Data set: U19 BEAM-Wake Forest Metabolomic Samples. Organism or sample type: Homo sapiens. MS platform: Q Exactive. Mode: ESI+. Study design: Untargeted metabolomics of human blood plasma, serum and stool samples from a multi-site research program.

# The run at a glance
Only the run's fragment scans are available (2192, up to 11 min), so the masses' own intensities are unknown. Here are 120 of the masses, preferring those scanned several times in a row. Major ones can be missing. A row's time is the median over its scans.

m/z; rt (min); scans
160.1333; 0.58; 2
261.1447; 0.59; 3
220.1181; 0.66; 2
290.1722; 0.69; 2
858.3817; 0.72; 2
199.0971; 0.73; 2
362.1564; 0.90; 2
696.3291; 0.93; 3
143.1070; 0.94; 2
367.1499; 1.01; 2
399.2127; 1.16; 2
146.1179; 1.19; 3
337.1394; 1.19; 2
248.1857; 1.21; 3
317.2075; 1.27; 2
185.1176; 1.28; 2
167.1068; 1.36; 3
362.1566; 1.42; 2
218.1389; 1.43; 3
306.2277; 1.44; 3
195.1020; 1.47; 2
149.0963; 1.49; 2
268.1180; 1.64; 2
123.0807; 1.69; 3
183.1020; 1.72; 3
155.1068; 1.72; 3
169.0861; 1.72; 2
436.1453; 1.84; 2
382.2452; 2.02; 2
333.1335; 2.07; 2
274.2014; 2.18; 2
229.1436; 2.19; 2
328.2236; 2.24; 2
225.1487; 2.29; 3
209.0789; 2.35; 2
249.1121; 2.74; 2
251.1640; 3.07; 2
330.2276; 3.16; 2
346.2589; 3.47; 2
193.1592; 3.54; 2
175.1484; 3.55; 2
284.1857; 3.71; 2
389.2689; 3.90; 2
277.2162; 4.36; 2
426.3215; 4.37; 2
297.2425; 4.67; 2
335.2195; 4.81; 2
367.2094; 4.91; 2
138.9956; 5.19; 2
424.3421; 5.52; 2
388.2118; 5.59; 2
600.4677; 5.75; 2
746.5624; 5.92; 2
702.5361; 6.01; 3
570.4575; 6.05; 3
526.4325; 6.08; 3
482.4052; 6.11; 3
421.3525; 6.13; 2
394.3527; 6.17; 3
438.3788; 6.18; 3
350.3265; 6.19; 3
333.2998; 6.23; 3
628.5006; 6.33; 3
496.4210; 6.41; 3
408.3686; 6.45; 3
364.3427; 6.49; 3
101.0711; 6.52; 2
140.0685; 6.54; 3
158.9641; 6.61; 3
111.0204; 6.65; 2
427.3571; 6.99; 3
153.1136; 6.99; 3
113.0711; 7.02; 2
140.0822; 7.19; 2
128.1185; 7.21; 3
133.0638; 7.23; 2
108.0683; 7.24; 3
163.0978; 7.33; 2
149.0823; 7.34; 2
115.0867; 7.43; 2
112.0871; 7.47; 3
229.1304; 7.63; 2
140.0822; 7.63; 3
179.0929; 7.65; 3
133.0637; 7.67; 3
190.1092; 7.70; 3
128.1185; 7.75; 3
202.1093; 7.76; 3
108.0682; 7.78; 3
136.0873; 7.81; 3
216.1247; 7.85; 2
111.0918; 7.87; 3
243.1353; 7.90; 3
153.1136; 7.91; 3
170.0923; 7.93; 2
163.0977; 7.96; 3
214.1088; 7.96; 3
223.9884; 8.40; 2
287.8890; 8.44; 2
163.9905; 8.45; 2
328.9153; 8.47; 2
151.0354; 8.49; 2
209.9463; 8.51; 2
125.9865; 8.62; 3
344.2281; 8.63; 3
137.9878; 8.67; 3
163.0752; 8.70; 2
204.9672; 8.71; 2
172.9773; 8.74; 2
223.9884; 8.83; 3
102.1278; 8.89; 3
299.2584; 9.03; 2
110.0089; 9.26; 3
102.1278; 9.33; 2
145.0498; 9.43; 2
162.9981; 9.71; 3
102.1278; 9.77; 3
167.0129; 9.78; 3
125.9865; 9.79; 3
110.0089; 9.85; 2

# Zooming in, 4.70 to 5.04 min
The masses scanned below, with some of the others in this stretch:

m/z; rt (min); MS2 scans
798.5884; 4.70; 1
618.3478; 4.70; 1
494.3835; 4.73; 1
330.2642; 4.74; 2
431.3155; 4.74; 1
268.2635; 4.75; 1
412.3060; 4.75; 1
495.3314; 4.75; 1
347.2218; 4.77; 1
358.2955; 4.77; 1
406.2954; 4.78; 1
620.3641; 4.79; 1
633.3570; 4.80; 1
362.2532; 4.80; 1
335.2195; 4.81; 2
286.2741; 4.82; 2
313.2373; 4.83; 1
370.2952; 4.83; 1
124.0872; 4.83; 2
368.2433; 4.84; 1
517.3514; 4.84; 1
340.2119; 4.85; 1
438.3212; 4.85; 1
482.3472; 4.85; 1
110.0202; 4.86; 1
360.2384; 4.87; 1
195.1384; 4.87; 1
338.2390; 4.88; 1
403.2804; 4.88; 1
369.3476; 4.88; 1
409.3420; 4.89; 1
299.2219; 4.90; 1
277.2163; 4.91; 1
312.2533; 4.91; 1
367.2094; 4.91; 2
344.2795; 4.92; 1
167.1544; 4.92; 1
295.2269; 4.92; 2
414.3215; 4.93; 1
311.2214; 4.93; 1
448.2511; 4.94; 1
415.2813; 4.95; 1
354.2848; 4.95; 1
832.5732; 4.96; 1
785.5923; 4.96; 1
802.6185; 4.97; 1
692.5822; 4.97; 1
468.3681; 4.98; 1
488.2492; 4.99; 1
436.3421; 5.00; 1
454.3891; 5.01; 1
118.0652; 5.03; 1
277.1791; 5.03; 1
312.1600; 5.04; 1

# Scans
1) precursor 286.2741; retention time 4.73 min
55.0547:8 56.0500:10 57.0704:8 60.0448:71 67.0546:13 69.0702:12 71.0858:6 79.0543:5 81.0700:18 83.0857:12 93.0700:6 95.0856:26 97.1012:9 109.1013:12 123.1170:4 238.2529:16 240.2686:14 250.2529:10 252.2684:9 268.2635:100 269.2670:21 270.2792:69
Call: Likely formula C17H35NO2 ([M+H]+, ion C17H36NO2+). (p = 0.79).
Annotated peaks: 55.0547 C4H7+; 56.0500 C3H6N+; 57.0704 C4H9+; 60.0448 C2H6NO+; 67.0546 C5H7+; 69.0702 C5H9+; 71.0858 C5H11+; 79.0543 C6H7+; 81.0700 C6H9+; 83.0857 C6H11+; 93.0700 C7H9+; 95.0856 C7H11+; 97.1012 C7H13+ (loss of C10H23NO2); 109.1013 C8H13+; 123.1170 C9H15+; 238.2529 C16H32N+ (loss of CH4O2); 240.2686 C16H34N+ (loss of CH2O2); 250.2529 C17H32N+ (loss of 2 H2O); 268.2635 C17H34NO+ (loss of H2O)

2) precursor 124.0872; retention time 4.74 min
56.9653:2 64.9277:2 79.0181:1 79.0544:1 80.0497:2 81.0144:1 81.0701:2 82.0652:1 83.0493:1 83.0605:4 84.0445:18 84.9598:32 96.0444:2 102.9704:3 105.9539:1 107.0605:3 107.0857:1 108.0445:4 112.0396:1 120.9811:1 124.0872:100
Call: Best ion formula, uncertain: C6H10N3+. The call may need more than this one scan.

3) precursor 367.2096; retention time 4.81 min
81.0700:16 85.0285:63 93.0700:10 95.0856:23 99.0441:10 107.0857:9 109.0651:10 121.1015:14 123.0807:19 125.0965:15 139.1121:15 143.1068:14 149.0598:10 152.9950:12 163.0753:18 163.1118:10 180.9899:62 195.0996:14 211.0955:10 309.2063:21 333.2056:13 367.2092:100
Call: Best ion formula, uncertain: C18H32NaO6+. This scan alone may not settle the call. (p = 0.76).
Annotated peaks: 81.0700 C6H9+; 85.0285 C4H5O2+; 93.0700 C7H9+; 95.0856 C7H11+; 99.0441 C5H7O2+; 107.0857 C8H11+; 109.0651 C7H9O+; 121.1015 C9H13+; 123.0807 C8H11O+; 125.0965 C8H13O+; 139.1121 C9H15O+; 143.1068 C8H15O2+; 149.0598 C9H9O2+; 163.0753 C10H11O2+; 163.1118 C11H15O+; 195.0996 C9H16NaO3+ (loss of C9H16O3); 309.2063 C18H29O4+; 367.2092 precursor

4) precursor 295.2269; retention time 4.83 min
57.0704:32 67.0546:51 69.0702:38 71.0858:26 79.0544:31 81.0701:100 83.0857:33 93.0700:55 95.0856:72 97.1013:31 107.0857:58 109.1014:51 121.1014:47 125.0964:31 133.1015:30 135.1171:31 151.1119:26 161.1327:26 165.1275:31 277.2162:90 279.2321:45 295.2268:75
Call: The ion is C18H31O3+. (p = 1.00).
Annotated peaks: 57.0704 C4H9+; 67.0546 C5H7+; 69.0702 C5H9+; 71.0858 C5H11+; 79.0544 C6H7+; 81.0701 C6H9+; 83.0857 C6H11+; 93.0700 C7H9+; 95.0856 C7H11+; 97.1013 C7H13+ (loss of C11H18O3); 107.0857 C8H11+ (loss of C10H20O3); 109.1014 C8H13+ (loss of C10H18O3); 121.1014 C9H13+ (loss of C9H18O3); 125.0964 C8H13O+ (loss of C10H18O2); 133.1015 C10H13+ (loss of C8H18O3); 135.1171 C10H15+ (loss of C8H16O3); 151.1119 C10H15O+ (loss of C8H16O2); 161.1327 C12H17+ (loss of C6H14O3); 165.1275 C11H17O+ (loss of C7H14O2); 277.2162 C18H29O2+ (loss of H2O); 295.2268 precursor

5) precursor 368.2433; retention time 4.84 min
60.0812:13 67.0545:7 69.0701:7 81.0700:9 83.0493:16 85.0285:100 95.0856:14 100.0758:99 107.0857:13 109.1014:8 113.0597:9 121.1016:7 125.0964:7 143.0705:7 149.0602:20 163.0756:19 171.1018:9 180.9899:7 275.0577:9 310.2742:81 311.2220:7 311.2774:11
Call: Lipid: CAR 13:3;O (C20H33NO5, [M+H]+).
Annotated peaks: 60.0812 C3H10N+; 67.0545 C5H7+; 69.0701 C5H9+; 81.0700 C6H9+; 83.0493 C5H7O+; 85.0285 C4H5O2+; 95.0856 C7H11+; 100.0758 C5H10NO+; 107.0857 C8H11+; 109.1014 C8H13+; 113.0597 C6H9O2+; 121.1016 C9H13+; 125.0964 C8H13O+; 143.0705 C7H11O3+; 149.0602 C9H9O2+; 163.0756 C10H11O2+; 171.1018 C9H15O3+ (loss of C11H19NO2); 311.2220 C18H31O4+ (loss of C2H3NO)

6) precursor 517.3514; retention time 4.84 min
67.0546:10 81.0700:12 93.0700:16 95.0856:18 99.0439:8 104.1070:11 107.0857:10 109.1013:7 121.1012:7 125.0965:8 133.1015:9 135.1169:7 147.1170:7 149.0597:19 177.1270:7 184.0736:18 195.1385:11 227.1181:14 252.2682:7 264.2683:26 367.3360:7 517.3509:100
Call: Low-mass fragments fit 147.1170 C11H15+, 135.1169 C10H15+, 133.1015 C10H13+, 125.0965 C8H13O+, 121.1012 C9H13+, 109.1013 C8H13+, 107.0857 C8H11+, 104.1070 C5H14NO+, 99.0439 C5H7O2+, 95.0856 C7H11+, 93.0700 C7H9+, 81.0700 C6H9+, 67.0546 C5H7+. Possible markers: 104.1070 (choline).

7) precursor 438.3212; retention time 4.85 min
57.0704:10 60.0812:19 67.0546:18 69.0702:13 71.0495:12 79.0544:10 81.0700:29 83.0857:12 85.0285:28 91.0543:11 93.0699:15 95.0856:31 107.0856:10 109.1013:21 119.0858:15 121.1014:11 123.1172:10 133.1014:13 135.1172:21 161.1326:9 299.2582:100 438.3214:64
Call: The ion is C25H44NO5+. (p = 1.00).
Annotated peaks: 57.0704 C4H9+; 60.0812 C3H10N+; 67.0546 C5H7+; 69.0702 C5H9+; 71.0495 C4H7O+; 79.0544 C6H7+; 81.0700 C6H9+; 83.0857 C6H11+; 85.0285 C4H5O2+; 91.0543 C7H7+; 93.0699 C7H9+; 95.0856 C7H11+; 107.0856 C8H11+; 109.1013 C8H13+; 119.0858 C9H11+; 121.1014 C9H13+; 123.1172 C9H15+; 133.1014 C10H13+; 135.1172 C10H15+; 161.1326 C12H17+; 299.2582 C18H35O3+ (loss of C7H9NO2); 438.3214 precursor

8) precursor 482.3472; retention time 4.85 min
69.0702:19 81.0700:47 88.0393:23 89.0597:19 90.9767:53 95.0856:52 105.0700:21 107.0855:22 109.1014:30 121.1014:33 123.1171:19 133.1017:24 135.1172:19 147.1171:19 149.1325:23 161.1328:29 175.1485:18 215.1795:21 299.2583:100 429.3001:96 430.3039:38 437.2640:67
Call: The ion is C27H48NO6+. (p = 0.94). Class: Steroids and steroid derivatives. This scan alone may not settle the call.
Annotated peaks: 69.0702 C5H9+; 81.0700 C6H9+; 95.0856 C7H11+; 105.0700 C8H9+; 107.0855 C8H11+; 109.1014 C8H13+; 121.1014 C9H13+; 123.1171 C9H15+; 133.1017 C10H13+; 135.1172 C10H15+; 147.1171 C11H15+; 149.1325 C11H17+; 161.1328 C12H17+; 175.1485 C13H19+; 215.1795 C16H23+; 299.2583 C18H35O3+ (loss of C9H13NO3); 429.3001 C27H41O4+ (loss of 2 H2O + NH3)

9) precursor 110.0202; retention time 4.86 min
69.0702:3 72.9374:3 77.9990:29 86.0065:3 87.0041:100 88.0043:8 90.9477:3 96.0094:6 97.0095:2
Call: Likely inorganic or metal-containing ion. This scan alone may not settle the call. (p = 0.89)

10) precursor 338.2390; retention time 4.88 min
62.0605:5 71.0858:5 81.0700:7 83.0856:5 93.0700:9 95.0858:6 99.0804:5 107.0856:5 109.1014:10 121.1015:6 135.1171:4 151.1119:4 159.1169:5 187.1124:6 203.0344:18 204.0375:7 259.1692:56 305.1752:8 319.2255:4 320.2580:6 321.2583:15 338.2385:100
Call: Low-mass fragments fit 135.1171 C10H15+, 121.1015 C9H13+, 109.1014 C8H13+, 107.0856 C8H11+, 99.0804 C6H11O+, 95.0858 C7H11+, 93.0700 C7H9+, 83.0856 C6H11+, 81.0700 C6H9+, 71.0858 C5H11+, 62.0605 C2H8NO+.

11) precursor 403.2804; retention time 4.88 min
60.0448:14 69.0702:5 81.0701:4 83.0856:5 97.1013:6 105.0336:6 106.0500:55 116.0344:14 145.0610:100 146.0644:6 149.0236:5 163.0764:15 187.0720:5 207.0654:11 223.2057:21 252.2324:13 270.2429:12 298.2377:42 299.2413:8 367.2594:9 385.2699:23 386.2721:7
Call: Likely formula C20H38N2O6 ([M+H]+, ion C20H39N2O6+). (p = 0.97). Class: Carboxylic acids and derivatives.
Annotated peaks: 60.0448 C2H6NO+; 69.0702 C5H9+; 81.0701 C6H9+; 83.0856 C6H11+; 97.1013 C7H13+; 105.0336 C7H5O+; 106.0500 C3H8NO3+; 116.0344 C4H6NO3+; 145.0610 C5H9N2O3+; 149.0236 C8H5O3+; 163.0764 C10H11O2+; 187.0720 C7H11N2O4+; 207.0654 C11H11O4+; 223.2057 C15H27O+ (loss of C5H12N2O5); 252.2324 C16H30NO+ (loss of C4H9NO5); 270.2429 C16H32NO2+ (loss of C4H7NO4); 298.2377 C17H32NO3+ (loss of C3H7NO3); 367.2594 C20H35N2O4+ (loss of 2 H2O); 385.2699 C20H37N2O5+ (loss of H2O)
Ranked candidates for C20H38N2O6 [M+H]+: CC(C)CCCCCCCCCC(O)CC(=O)NCC(=O)NC(CO)C(=O)O (in silico): 12%; CCCCCCCCCCCCC(O)CC(=O)NCC(=O)NC(CO)C(=O)O (in silico): 6%; something else: 82%

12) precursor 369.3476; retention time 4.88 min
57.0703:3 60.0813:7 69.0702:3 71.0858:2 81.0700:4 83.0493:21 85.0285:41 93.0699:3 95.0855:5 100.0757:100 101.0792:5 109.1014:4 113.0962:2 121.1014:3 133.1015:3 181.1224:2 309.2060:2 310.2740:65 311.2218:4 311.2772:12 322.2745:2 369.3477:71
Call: The ion is C22H45N2O2+. (p = 0.93).
Annotated peaks: 60.0813 C3H10N+; 83.0493 C5H7O+; 85.0285 C4H5O2+; 95.0855 C7H11+; 100.0757 C5H10NO+; 310.2740 C19H36NO2+ (loss of C3H9N); 369.3477 precursor

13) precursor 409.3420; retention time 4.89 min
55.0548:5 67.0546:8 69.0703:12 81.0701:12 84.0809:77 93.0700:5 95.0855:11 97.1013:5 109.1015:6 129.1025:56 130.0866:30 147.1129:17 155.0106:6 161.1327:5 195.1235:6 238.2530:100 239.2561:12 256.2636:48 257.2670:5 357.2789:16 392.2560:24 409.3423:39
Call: A weak lead: FA 18:2 amide of lysine, C24H44N2O3, [M+H]+. (p = 0.62).
Annotated peaks: 55.0548 C4H7+; 67.0546 C5H7+; 69.0703 C5H9+; 81.0701 C6H9+; 84.0809 C5H10N+; 93.0700 C7H9+; 95.0855 C7H11+; 97.1013 C7H13+; 109.1015 C8H13+; 129.1025 C6H13N2O+; 130.0866 C6H12NO2+; 147.1129 C6H15N2O2+; 161.1327 C12H17+; 238.2530 C16H32N+ (loss of C8H13NO3); 256.2636 C16H34NO+ (loss of C8H11NO2); 409.3423 precursor

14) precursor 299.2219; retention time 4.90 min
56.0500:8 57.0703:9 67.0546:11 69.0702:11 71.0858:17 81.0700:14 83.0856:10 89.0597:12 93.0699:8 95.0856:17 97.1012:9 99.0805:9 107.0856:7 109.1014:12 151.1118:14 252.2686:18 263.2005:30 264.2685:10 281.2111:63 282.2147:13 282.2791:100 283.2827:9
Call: Likely formula C17H30O4 ([M+H]+, ion C17H31O4+). (p = 0.95).
Annotated peaks: 57.0703 C4H9+; 67.0546 C5H7+; 69.0702 C5H9+; 71.0858 C5H11+; 81.0700 C6H9+; 83.0856 C6H11+; 93.0699 C7H9+; 95.0856 C7H11+; 97.1012 C7H13+; 99.0805 C6H11O+; 107.0856 C8H11+ (loss of C9H20O4); 109.1014 C8H13+ (loss of C9H18O4); 151.1118 C10H15O+ (loss of C7H16O3); 263.2005 C17H27O2+ (loss of 2 H2O); 281.2111 C17H29O3+ (loss of H2O)

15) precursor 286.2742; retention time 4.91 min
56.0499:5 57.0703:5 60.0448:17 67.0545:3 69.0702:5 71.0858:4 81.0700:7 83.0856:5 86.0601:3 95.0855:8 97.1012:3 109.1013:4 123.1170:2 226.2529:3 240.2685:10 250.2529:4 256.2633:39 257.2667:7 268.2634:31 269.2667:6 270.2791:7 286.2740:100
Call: The ion is C17H36NO2+. (p = 1.00). Class: Organooxygen compounds.
Annotated peaks: 56.0499 C3H6N+; 57.0703 C4H9+; 60.0448 C2H6NO+; 67.0545 C5H7+; 69.0702 C5H9+; 71.0858 C5H11+; 81.0700 C6H9+; 83.0856 C6H11+; 86.0601 C4H8NO+; 95.0855 C7H11+; 97.1012 C7H13+ (loss of C10H23NO2); 109.1013 C8H13+; 123.1170 C9H15+; 226.2529 C15H32N+ (loss of C2H4O2); 240.2685 C16H34N+ (loss of CH2O2); 250.2529 C17H32N+ (loss of 2 H2O); 256.2633 C16H34NO+ (loss of CH2O); 268.2634 C17H34NO+ (loss of H2O); 286.2740 precursor

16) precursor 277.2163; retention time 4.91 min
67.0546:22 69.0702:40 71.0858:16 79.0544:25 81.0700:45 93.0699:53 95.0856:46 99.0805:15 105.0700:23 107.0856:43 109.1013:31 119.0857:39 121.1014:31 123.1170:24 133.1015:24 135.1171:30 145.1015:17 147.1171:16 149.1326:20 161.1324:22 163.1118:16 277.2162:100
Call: The ion is C18H29O2+. (p = 1.00).
Annotated peaks: 67.0546 C5H7+; 69.0702 C5H9+; 71.0858 C5H11+; 79.0544 C6H7+ (loss of C12H22O2); 81.0700 C6H9+ (loss of C12H20O2); 93.0699 C7H9+ (loss of C11H20O2); 95.0856 C7H11+ (loss of C11H18O2); 99.0805 C6H11O+ (loss of C12H18O); 105.0700 C8H9+ (loss of C10H20O2); 107.0856 C8H11+ (loss of C10H18O2); 109.1013 C8H13+ (loss of C10H16O2); 119.0857 C9H11+ (loss of C9H18O2); 121.1014 C9H13+ (loss of C9H16O2); 123.1170 C9H15+ (loss of C9H14O2); 133.1015 C10H13+ (loss of C8H16O2); 135.1171 C10H15+ (loss of C8H14O2); 145.1015 C11H13+ (loss of C7H16O2); 147.1171 C11H15+ (loss of C7H14O2); 149.1326 C11H17+ (loss of C7H12O2); 161.1324 C12H17+ (loss of C6H12O2); 163.1118 C11H15O+ (loss of C7H14O); 277.2162 precursor

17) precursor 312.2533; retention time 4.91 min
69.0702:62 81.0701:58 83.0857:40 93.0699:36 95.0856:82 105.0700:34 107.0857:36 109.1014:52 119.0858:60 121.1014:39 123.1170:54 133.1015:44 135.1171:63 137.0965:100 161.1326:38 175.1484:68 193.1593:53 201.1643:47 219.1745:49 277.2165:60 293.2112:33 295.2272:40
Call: The ion is C18H34NO3+. (p = 1.00).
Annotated peaks: 69.0702 C5H9+; 81.0701 C6H9+; 83.0857 C6H11+; 93.0699 C7H9+; 95.0856 C7H11+; 105.0700 C8H9+; 107.0857 C8H11+; 109.1014 C8H13+; 119.0858 C9H11+; 121.1014 C9H13+ (loss of C9H21NO3); 123.1170 C9H15+ (loss of C9H19NO3); 133.1015 C10H13+; 135.1171 C10H15+ (loss of C8H19NO3); 137.0965 C9H13O+ (loss of C9H21NO2); 161.1326 C12H17+; 193.1593 C13H21O+ (loss of C5H13NO2); 201.1643 C15H21+; 219.1745 C15H23O+; 277.2165 C18H29O2+ (loss of H2O + NH3); 295.2272 C18H31O3+ (loss of NH3)

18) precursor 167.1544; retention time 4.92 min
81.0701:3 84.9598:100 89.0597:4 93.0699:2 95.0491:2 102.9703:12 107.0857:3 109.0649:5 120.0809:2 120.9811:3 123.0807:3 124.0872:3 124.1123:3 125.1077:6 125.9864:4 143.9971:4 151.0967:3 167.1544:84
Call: Best ion formula, uncertain: C10H19N2+. The call may need more than this one scan. Much of the strong signal is not assigned to this ion.

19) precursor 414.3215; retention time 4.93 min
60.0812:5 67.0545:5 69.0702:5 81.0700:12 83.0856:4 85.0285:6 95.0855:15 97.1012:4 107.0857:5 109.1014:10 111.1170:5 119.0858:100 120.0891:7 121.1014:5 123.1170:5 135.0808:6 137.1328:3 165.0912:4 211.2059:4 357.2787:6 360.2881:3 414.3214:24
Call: The ion is C23H44NO5+. (p = 1.00).
Annotated peaks: 60.0812 C3H10N+; 67.0545 C5H7+; 69.0702 C5H9+; 81.0700 C6H9+; 83.0856 C6H11+; 85.0285 C4H5O2+; 95.0855 C7H11+; 97.1012 C7H13+; 107.0857 C8H11+; 109.1014 C8H13+; 111.1170 C8H15+; 119.0858 C9H11+; 121.1014 C9H13+; 123.1170 C9H15+; 135.0808 C9H11O+; 414.3214 precursor

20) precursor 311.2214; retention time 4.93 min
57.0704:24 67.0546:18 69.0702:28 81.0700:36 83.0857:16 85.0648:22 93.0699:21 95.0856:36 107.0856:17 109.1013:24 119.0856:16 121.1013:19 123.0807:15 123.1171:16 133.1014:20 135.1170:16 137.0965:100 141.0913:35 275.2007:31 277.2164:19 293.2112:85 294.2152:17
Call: The ion is C18H31O4+. (p = 1.00).
Annotated peaks: 57.0704 C4H9+; 67.0546 C5H7+; 69.0702 C5H9+; 81.0700 C6H9+; 83.0857 C6H11+; 85.0648 C5H9O+; 93.0699 C7H9+; 95.0856 C7H11+; 107.0856 C8H11+; 109.1013 C8H13+; 119.0856 C9H11+ (loss of C9H20O4); 121.1013 C9H13+ (loss of C9H18O4); 123.0807 C8H11O+ (loss of C10H20O3); 123.1171 C9H15+ (loss of C9H16O4); 133.1014 C10H13+ (loss of C8H18O4); 135.1170 C10H15+ (loss of C8H16O4); 137.0965 C9H13O+ (loss of C9H18O3); 141.0913 C8H13O2+ (loss of C10H18O2); 275.2007 C18H27O2+ (loss of 2 H2O); 293.2112 C18H29O3+ (loss of H2O)

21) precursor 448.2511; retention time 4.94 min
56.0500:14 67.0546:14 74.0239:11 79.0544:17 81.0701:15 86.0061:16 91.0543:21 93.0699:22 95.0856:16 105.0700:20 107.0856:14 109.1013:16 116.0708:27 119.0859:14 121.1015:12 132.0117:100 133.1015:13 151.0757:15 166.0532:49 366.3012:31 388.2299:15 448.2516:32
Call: Precursor loses C2H4O2 to 388.2299. Low-mass fragments fit 151.0757 C9H11O2+, 133.1015 C10H13+, 121.1015 C9H13+, 119.0859 C9H11+, 116.0708 C5H10NO2+, 109.1013 C8H13+, 107.0856 C8H11+, 105.0700 C8H9+, 95.0856 C7H11+, 93.0699 C7H9+, 91.0543 C7H7+, 81.0701 C6H9+, 79.0544 C6H7+, 74.0239 C2H4NO2+, 67.0546 C5H7+, 56.0500 C3H6N+. Possible markers: 91.0543 (benzyl or tropylium).

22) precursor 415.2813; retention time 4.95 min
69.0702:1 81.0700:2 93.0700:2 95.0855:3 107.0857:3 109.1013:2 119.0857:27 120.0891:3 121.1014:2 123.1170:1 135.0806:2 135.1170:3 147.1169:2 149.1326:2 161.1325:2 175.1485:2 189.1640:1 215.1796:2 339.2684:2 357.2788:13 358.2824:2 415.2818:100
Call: Tentatively Deoxycholic acid, CC(CCC(=O)O)C1CCC2C3CCC4CC(O)CCC4(C)C3CC(O)C12C (C24H40O4, [M+Na]+). (p = 0.64).
Annotated peaks: 69.0702 C5H9+; 81.0700 C6H9+; 93.0700 C7H9+; 95.0855 C7H11+; 107.0857 C8H11+; 109.1013 C8H13+; 119.0857 C9H11+; 121.1014 C9H13+; 123.1170 C9H15+; 135.0806 C9H11O+; 135.1170 C10H15+; 147.1169 C11H15+; 149.1326 C11H17+; 161.1325 C12H17+; 175.1485 C13H19+; 189.1640 C14H21+; 215.1796 C16H23+; 339.2684 C24H35O+; 357.2788 C24H37O2+; 415.2818 precursor
Ranked candidates for C24H40O4 [M+Na]+: Deoxycholic acid, CC(CCC(=O)O)C1CCC2C3CCC4CC(O)CCC4(C)C3CC(O)C12C: 64%; something else: 36%

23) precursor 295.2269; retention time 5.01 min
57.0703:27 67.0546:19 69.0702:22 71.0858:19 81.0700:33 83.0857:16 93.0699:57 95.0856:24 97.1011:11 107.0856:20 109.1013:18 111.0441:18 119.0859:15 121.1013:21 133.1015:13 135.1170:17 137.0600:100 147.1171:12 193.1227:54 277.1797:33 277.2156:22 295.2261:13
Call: The ion is C18H31O3+. (p = 1.00).
Annotated peaks: 57.0703 C4H9+; 67.0546 C5H7+; 69.0702 C5H9+; 71.0858 C5H11+; 81.0700 C6H9+; 83.0857 C6H11+; 93.0699 C7H9+; 95.0856 C7H11+; 97.1011 C7H13+ (loss of C11H18O3); 107.0856 C8H11+ (loss of C10H20O3); 109.1013 C8H13+ (loss of C10H18O3); 111.0441 C6H7O2+ (loss of C12H24O); 119.0859 C9H11+ (loss of C9H20O3); 121.1013 C9H13+ (loss of C9H18O3); 133.1015 C10H13+ (loss of C8H18O3); 135.1170 C10H15+ (loss of C8H16O3); 137.0600 C8H9O2+ (loss of C10H22O); 147.1171 C11H15+ (loss of C7H16O3); 193.1227 C12H17O2+ (loss of C6H14O); 277.2156 C18H29O2+ (loss of H2O); 295.2261 precursor

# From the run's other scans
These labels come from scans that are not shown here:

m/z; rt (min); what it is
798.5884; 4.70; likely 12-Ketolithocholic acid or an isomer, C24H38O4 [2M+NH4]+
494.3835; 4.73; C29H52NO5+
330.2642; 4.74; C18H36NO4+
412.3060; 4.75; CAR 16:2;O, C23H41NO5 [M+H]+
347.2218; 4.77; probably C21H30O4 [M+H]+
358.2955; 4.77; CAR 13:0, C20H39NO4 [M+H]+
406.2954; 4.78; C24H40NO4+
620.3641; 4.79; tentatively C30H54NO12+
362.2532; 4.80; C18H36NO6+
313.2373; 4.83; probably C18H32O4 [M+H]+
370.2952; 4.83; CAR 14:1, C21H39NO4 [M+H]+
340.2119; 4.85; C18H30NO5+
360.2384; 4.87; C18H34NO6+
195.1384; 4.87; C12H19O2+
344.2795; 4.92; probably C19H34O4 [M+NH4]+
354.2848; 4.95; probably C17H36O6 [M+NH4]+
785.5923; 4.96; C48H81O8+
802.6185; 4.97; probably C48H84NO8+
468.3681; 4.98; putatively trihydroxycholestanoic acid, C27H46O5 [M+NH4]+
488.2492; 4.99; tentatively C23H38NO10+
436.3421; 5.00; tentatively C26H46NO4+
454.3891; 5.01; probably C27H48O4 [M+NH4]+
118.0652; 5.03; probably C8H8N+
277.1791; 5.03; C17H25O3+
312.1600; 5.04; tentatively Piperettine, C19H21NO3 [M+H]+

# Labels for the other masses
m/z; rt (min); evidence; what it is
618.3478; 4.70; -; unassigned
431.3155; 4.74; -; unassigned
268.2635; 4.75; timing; probably [M+H-H2O]+ of the molecule that gives 286.2741 (C17H35NO2)
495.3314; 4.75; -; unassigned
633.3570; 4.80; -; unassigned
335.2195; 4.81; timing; probably [M+Na]+ of the molecule that gives 313.2373 (C18H32O4)
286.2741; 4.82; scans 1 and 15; probably C17H35NO2 [M+H]+
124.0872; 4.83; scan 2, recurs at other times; tentatively C6H10N3+ (perhaps background, or a peak's tail)
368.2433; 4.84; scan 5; CAR 13:3;O, C20H33NO5 [M+H]+
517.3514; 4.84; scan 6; unassigned
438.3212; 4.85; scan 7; C25H44NO5+
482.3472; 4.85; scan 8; probably C27H48NO6+
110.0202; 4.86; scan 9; probably an inorganic or metal-containing ion
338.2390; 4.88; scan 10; unassigned
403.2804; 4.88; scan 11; probably C20H38N2O6 [M+H]+
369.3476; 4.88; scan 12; C22H45N2O2+
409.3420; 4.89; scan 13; tentatively FA 18:2 amide of lysine, C24H44N2O3 [M+H]+
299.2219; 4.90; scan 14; probably C17H30O4 [M+H]+
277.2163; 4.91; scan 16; C18H29O2+
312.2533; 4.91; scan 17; C18H34NO3+
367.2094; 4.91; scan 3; tentatively C18H32NaO6+
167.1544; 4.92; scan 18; tentatively C10H19N2+ (the spectrum may be mixed)
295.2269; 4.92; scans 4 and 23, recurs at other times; C18H31O3+ (perhaps background, or a peak's tail)
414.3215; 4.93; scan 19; C23H44NO5+
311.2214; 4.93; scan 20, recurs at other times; C18H31O4+ (perhaps background, or a peak's tail)
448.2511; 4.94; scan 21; unassigned
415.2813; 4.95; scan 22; tentatively Deoxycholic acid, C24H40O4 [M+Na]+
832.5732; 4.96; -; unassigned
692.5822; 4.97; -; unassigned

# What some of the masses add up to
- At 4.82 min, 2 masses probably come from one molecule, C17H35NO2: 286.2741 [M+H]+ and 268.2635 [M+H-H2O]+.
- At 4.83 min, 2 masses probably come from one molecule, C18H32O4: 313.2373 [M+H]+ and 335.2195 [M+Na]+.